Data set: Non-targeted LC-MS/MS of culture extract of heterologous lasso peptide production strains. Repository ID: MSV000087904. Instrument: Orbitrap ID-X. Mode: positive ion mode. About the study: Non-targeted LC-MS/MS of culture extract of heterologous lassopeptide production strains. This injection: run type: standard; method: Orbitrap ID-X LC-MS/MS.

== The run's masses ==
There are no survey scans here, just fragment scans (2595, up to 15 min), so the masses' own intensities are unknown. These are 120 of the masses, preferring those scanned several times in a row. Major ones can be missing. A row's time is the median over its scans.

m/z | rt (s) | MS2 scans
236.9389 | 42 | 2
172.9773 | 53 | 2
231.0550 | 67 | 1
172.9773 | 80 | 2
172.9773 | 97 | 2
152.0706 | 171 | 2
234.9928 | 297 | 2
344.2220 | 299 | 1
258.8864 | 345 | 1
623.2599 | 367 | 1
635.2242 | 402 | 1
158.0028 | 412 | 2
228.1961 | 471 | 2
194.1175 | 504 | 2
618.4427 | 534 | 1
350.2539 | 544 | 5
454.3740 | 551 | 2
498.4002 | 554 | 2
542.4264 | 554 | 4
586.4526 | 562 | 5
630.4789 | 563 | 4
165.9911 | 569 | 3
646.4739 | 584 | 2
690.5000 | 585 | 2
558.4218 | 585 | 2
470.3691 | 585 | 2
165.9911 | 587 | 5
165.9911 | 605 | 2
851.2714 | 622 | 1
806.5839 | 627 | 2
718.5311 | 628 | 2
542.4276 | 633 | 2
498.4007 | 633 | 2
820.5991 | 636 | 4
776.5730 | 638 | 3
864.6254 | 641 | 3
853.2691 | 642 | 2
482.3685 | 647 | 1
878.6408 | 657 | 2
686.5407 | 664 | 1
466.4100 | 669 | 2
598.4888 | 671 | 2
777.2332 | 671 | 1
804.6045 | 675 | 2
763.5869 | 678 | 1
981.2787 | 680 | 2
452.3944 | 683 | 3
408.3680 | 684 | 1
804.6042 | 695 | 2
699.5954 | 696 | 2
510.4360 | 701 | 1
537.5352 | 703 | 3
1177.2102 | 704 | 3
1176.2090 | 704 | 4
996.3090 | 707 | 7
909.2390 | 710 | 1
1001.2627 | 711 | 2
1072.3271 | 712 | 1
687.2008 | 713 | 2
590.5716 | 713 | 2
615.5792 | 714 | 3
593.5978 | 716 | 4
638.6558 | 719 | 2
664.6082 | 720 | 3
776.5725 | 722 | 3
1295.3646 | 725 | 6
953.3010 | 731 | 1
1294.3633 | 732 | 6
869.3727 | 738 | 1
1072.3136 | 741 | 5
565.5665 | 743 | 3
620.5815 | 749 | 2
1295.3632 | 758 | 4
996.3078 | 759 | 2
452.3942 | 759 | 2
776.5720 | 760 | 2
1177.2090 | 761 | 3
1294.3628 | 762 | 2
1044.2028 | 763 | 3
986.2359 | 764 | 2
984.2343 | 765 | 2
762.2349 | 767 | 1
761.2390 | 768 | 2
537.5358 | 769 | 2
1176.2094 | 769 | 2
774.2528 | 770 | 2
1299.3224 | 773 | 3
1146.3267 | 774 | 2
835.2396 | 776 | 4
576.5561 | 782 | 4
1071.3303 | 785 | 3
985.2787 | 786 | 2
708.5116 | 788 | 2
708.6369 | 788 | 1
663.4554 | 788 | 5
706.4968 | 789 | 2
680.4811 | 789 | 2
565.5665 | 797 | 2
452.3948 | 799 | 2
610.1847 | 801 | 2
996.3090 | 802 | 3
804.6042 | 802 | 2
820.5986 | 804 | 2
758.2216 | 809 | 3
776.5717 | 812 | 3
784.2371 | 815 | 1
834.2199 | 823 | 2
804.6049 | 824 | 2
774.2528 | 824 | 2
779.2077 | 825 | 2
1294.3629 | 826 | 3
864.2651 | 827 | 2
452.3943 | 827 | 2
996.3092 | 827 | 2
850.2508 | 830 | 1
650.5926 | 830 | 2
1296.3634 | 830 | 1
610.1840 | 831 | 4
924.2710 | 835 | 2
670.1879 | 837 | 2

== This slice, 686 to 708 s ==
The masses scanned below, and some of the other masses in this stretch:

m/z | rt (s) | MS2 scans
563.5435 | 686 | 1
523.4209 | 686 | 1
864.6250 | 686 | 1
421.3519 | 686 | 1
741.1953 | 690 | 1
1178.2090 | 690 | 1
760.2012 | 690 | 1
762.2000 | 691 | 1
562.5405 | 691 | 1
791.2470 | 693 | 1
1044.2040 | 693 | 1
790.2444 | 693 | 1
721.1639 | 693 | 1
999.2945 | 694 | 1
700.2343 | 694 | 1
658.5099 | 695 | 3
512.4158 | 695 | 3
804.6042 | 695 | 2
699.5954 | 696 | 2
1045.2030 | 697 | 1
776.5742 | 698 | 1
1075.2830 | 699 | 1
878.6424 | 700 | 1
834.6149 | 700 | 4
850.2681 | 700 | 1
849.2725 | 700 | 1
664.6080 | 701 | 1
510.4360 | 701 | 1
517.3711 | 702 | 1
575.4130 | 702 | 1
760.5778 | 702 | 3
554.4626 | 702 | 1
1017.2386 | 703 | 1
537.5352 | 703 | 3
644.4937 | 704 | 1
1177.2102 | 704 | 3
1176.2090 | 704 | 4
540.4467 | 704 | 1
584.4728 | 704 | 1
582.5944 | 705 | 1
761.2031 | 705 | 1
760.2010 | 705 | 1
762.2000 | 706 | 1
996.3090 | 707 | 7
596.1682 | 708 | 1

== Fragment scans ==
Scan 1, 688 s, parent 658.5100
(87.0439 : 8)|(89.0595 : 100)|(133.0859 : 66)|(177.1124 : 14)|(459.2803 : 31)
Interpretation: Ion C33H72NO11+, likely [M+NH4]+ of C33H68O11; structure open. (p = 0.78).
Possible structures for C33H68O11 [M+NH4]+ (probability): 23% C13-Alcohol-10-ethoxylate, CCCCCCCCCCCCCOCCOCCOCCOCCOCCOCCOCCOCCOCCOCCO; 20% CCCCCCCCCCCC(C)OCCOCCOCCOCCOCCOCCOCCOCCOCCOCCO; 5% CC(C)CCCCCCCCCCOCCOCCOCCOCCOCCOCCOCCOCCOCCOCCO; 52% not listed
Fragment ions: m/z 87.0439 C4H7O2+; m/z 89.0595 C4H9O2+; m/z 177.1124 C8H17O4+; m/z 459.2803 C20H43O11+

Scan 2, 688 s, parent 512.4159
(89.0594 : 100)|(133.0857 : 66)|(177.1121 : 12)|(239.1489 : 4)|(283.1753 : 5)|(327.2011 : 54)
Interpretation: Ion C26H58NO8+, likely [M+NH4]+ of C26H54O8; structure open. (p = 0.96). Likely class: Organooxygen compounds.
Fragment ions: m/z 89.0594 C4H9O2+; m/z 177.1121 C8H17O4+; m/z 239.1489 C10H23O6+; m/z 283.1753 C12H27O7+; m/z 327.2011 C14H31O8+

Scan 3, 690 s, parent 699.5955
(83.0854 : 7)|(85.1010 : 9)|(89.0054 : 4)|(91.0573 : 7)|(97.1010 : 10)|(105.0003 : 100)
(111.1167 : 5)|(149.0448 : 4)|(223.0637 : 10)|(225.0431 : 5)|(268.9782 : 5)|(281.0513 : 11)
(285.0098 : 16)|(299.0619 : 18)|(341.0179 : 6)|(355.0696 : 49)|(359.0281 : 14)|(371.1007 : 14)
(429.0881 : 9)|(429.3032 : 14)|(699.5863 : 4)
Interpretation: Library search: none. No confident formula. Small ions: 97.1010 C7H13+, 85.1010 C6H13+, 83.0854 C6H11+.

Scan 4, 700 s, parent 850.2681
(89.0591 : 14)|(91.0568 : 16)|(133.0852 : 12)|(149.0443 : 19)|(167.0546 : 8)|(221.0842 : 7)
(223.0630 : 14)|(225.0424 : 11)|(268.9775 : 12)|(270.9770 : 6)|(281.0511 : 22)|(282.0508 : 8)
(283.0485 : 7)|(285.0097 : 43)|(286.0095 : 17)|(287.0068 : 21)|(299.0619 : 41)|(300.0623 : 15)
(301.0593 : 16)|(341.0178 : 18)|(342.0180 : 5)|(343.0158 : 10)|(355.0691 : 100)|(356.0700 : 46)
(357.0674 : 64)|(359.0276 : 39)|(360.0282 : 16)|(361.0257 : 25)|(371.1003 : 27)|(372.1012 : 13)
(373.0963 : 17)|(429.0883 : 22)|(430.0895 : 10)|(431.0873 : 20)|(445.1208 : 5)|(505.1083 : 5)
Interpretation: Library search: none. No confident formula. Small ions: 149.0443 C5H9O5+, 89.0591 C4H9O2+.

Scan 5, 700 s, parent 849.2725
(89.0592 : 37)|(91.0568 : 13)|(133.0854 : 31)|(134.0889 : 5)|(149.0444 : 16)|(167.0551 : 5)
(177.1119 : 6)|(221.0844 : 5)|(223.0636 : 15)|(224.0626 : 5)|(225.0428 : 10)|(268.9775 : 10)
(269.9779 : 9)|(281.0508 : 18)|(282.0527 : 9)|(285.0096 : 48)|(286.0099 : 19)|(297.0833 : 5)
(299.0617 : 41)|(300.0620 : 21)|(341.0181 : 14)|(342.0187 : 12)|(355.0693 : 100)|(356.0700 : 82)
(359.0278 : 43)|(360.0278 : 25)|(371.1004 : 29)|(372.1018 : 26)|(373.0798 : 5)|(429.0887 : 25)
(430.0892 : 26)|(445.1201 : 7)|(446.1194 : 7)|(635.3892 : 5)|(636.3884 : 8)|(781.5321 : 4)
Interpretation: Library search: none. No confident formula. Small ions: 149.0444 C5H9O5+, 89.0592 C4H9O2+. Possible markers: 89.0592 (polyethylene glycol unit).

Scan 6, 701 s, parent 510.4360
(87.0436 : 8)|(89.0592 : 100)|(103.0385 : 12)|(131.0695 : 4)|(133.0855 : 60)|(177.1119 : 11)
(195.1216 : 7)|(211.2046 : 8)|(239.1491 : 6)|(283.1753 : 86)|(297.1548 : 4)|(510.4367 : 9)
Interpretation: Ion C27H60NO7+, likely [M+NH4]+ of C27H56O7; structure open. (p = 0.96).
Possible structures for C27H56O7 [M+NH4]+ (probability): 36% CCCCCCCCCCCCCCCOCCOCCOCCOCCOCCOCCO; 7% CCCCCCCCCCCCCC(C)OCCOCCOCCOCCOCCOCCO (in silico); 57% not listed
Fragment ions: m/z 87.0436 C4H7O2+; m/z 103.0385 C4H7O3+; m/z 131.0695 C6H11O3+; m/z 195.1216 C8H19O5+; m/z 211.2046 C14H27O+; m/z 239.1491 C10H23O6+; m/z 283.1753 C12H27O7+; m/z 510.4367 C27H60NO7+ (precursor)

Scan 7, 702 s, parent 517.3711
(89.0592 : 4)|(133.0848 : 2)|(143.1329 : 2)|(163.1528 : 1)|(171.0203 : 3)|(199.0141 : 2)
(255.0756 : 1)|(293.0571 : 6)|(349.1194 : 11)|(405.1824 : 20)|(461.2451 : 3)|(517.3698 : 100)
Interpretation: The ion is C26H54NaO8+. This ion alone may not settle the call.

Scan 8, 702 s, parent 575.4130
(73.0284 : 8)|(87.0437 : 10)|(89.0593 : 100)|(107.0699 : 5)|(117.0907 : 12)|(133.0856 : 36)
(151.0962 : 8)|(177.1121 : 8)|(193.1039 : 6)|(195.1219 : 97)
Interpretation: Ion C29H60NaO9+, likely [M+Na]+ of C29H60O9; structure open. This ion alone may not settle the call. (p = 0.77).
Fragment ions: m/z 73.0284 C3H5O2+; m/z 87.0437 C4H7O2+; m/z 89.0593 C4H9O2+; m/z 107.0699 C4H11O3+; m/z 117.0907 C6H13O2+; m/z 151.0962 C6H15O4+; m/z 177.1121 C8H17O4+; m/z 195.1219 C8H19O5+

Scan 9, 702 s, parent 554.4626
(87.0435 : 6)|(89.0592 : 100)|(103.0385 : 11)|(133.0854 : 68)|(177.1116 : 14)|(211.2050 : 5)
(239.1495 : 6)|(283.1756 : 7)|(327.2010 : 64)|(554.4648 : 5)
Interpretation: Ion C29H64NO8+, likely [M+NH4]+ of C29H60O8; structure open. (p = 0.99).
Possible structures for C29H60O8 [M+NH4]+ (probability): 24% CCCCCCCCCCCCCCCOCCOCCOCCOCCOCCOCCOCCO; 6% CCCCCCCCCCCCCC(C)OCCOCCOCCOCCOCCOCCOCCO (in silico); 70% not listed
Fragment ions: m/z 87.0435 C4H7O2+; m/z 103.0385 C4H7O3+; m/z 211.2050 C14H27O+; m/z 327.2010 C14H31O8+; m/z 554.4648 C29H64NO8+ (precursor)

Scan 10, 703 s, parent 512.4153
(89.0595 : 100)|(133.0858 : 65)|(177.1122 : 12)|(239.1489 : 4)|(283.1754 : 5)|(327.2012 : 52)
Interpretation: Ion C26H58NO8+, likely [M+NH4]+ of C26H54O8; structure open. (p = 0.96).
Fragment ions: m/z 89.0595 C4H9O2+; m/z 177.1122 C8H17O4+; m/z 239.1489 C10H23O6+; m/z 283.1754 C12H27O7+; m/z 327.2012 C14H31O8+

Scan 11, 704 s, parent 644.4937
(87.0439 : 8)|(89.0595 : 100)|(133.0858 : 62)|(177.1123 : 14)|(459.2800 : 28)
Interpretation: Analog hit: Polidocanol | CCCCCCCCCCCCOCCOCCOCCOCCOCCOCCOCCOCCOCCO | [M+NH4]+ | delta +44.0262 | +C2H4O. 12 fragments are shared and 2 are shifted. Formula C32H66O11, [M+NH4]+. The formula is firmer than the structure.
Fragment ions: m/z 87.0439 C4H7O2+; m/z 89.0595 C4H9O2+; m/z 177.1123 C8H17O4+; m/z 459.2800 C20H43O11+

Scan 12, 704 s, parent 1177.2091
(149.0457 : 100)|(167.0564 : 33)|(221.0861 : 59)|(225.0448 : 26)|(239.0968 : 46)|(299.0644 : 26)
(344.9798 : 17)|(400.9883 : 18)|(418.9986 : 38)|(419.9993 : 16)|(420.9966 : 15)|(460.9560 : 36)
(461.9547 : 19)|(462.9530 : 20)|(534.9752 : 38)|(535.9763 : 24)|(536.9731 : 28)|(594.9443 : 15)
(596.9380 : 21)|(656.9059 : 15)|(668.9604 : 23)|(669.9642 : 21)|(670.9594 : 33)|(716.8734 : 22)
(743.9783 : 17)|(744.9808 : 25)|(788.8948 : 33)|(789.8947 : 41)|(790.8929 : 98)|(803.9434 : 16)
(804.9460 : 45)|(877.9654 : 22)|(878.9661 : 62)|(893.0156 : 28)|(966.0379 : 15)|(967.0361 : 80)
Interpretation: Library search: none. No confident formula. Small ions: 167.0564 C6H7N4O2+, 149.0457 C6H5N4O+.

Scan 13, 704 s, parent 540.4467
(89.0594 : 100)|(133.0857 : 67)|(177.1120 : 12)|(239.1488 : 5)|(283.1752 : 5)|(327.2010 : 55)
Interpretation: Tentatively CCCCCCCCCCCCCCOCCOCCOCCOCCOCCOCCOCCO or a related isomer (C28H58O8, [M+NH4]+). (p = 0.61). Likely class: Organooxygen compounds.
Fragment ions: m/z 239.1488 C10H23O6+; m/z 283.1752 C12H27O7+; m/z 327.2010 C14H31O8+

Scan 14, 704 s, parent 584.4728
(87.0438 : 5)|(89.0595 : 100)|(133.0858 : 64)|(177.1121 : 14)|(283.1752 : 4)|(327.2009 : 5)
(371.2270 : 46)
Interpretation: Tentatively CCCCCCCCCCCCCCOCCOCCOCCOCCOCCOCCOCCOCCO or a related isomer (C30H62O9, [M+NH4]+). (p = 0.60).
Fragment ions: m/z 87.0438 C4H7O2+; m/z 89.0595 C4H9O2+; m/z 177.1121 C8H17O4+; m/z 283.1752 C12H27O7+; m/z 327.2009 C14H31O8+; m/z 371.2270 C16H35O9+

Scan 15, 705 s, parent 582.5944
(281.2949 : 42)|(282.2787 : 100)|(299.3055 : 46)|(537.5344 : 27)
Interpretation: Tentatively N-[2-(hexadecanoylamino)ethyl]octadecanamide, CCCCCCCCCCCCCCCCCC(=O)NCCNC(=O)CCCCCCCCCCCCCCC or a related isomer (C36H72N2O2, [M+NH4]+). (p = 0.65).
Fragment ions: m/z 281.2949 C18H37N2+; m/z 282.2787 C18H36NO+; m/z 299.3055 C18H39N2O+; m/z 537.5344 C34H69N2O2+ loss of C2H7N

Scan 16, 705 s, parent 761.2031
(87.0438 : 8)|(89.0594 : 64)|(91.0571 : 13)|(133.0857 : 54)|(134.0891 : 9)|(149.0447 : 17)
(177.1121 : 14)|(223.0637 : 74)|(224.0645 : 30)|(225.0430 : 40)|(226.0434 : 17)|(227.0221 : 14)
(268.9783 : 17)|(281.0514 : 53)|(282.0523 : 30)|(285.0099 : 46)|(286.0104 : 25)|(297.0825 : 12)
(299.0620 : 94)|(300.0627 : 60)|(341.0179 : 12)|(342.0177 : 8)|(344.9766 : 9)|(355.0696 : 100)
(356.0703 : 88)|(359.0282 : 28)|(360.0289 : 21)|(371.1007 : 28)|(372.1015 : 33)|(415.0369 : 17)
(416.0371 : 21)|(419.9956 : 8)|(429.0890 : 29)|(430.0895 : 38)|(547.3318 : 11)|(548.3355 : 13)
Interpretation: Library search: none. No confident formula. Small ions: 89.0594 C4H9O2+, 87.0438 C4H7O2+. Possible markers: 89.0594 (polyethylene glycol unit).

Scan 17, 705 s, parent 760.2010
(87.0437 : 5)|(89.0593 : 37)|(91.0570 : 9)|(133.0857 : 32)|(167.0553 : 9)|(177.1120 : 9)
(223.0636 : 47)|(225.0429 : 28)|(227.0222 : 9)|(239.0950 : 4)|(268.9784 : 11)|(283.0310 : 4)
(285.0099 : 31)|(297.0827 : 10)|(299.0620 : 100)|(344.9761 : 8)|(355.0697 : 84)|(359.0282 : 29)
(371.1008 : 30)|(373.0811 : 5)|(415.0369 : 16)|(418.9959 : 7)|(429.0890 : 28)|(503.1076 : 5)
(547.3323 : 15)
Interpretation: Reads as siloxane background ion. (p = 0.95)

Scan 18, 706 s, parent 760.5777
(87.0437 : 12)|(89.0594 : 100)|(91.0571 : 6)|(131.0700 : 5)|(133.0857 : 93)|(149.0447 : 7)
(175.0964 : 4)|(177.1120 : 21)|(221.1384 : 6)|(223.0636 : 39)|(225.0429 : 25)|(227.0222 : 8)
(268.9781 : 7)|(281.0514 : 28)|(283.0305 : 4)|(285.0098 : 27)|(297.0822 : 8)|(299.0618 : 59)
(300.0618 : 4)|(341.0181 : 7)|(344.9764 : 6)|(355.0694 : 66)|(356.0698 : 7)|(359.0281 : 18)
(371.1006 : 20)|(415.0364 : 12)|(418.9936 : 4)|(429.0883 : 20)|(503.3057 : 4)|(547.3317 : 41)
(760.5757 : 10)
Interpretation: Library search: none. No confident formula. Small ions: 131.0700 C6H11O3+, 89.0594 C4H9O2+, 87.0437 C4H7O2+. Possible markers: 89.0594 (polyethylene glycol unit).

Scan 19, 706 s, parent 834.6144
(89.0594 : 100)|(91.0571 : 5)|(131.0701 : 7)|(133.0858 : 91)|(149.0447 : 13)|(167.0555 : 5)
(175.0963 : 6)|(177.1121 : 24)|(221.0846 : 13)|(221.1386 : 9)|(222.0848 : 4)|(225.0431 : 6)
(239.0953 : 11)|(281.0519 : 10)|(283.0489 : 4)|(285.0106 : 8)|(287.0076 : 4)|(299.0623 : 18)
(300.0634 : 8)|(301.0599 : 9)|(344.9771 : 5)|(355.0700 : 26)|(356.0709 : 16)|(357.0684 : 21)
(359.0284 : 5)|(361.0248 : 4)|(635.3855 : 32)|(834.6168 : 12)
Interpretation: Ion C41H88NO15+, likely [M+NH4]+ of C41H84O15; structure open. (p = 0.75). Likely class: Organooxygen compounds. A better scan would help confirm this.
Possible structures for C41H84O15 [M+NH4]+ (probability): 35% CCCCCCCCCCCCCOCCOCCOCCOCCOCCOCCOCCOCCOCCOCCOCCOCCOCCOCCO; 3% CC(C)CCCCCCCCCCOCCOCCOCCOCCOCCOCCOCCOCCOCCOCCOCCOCCOCCOCCO; 62% not listed
Fragment ions: m/z 89.0594 C4H9O2+; m/z 131.0701 C6H11O3+; m/z 149.0447 C5H9O5+; m/z 167.0555 C5H11O6+; m/z 175.0963 C8H15O4+; m/z 177.1121 C8H17O4+; m/z 221.1386 C10H21O5+; m/z 635.3855 C28H59O15+; m/z 834.6168 C41H88NO15+ (precursor)

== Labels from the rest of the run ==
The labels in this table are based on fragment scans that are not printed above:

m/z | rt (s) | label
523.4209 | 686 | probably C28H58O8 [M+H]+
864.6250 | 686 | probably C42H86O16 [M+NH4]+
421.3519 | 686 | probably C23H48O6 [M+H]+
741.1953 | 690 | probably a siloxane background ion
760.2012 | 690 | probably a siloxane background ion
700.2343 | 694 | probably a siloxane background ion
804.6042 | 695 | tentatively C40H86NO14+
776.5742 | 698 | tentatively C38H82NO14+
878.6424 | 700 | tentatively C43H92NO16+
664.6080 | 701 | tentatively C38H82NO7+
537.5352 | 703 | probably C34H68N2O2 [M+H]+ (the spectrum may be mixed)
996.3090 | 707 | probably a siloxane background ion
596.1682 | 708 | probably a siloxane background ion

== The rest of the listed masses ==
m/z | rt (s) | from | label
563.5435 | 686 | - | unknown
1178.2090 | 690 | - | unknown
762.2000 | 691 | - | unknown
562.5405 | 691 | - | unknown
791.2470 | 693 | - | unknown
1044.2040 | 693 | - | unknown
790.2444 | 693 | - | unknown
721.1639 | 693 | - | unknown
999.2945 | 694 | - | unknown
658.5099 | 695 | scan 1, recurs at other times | probably C33H68O11 [M+NH4]+ (perhaps background, or a peak's tail)
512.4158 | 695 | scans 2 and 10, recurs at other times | probably C26H54O8 [M+NH4]+ (perhaps background, or a peak's tail)
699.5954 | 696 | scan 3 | unknown
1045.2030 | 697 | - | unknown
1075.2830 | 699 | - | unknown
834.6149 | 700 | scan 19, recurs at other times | probably C41H84O15 [M+NH4]+ (perhaps background, or a peak's tail)
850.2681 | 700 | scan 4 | unknown
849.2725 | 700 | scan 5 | unknown
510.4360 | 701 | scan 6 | probably C27H56O7 [M+NH4]+
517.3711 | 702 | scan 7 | probably C26H54NaO8+
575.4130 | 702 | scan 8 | probably C29H60O9 [M+Na]+
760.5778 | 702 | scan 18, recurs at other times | unknown (perhaps background, or a peak's tail)
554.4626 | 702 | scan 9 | probably C29H60O8 [M+NH4]+
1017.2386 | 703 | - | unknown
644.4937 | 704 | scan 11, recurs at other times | probably C32H66O11 [M+NH4]+ (perhaps background, or a peak's tail)
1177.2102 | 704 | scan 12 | unknown
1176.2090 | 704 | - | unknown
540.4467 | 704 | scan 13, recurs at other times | tentatively CCCCCCCCCCCCCCOCCOCCOCCOCCOCCOCCOCCO or an isomer, C28H58O8 [M+NH4]+, usually a lab contaminant (perhaps background, or a peak's tail)
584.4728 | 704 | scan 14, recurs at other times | tentatively CCCCCCCCCCCCCCOCCOCCOCCOCCOCCOCCOCCOCCO or an isomer, C30H62O9 [M+NH4]+, usually a lab contaminant (perhaps background, or a peak's tail)
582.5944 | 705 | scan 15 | tentatively N-[2-(hexadecanoylamino)ethyl]octadecanamide or an isomer, C36H72N2O2 [M+NH4]+, usually a lab contaminant
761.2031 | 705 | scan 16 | unknown
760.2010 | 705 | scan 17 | probably a siloxane background ion
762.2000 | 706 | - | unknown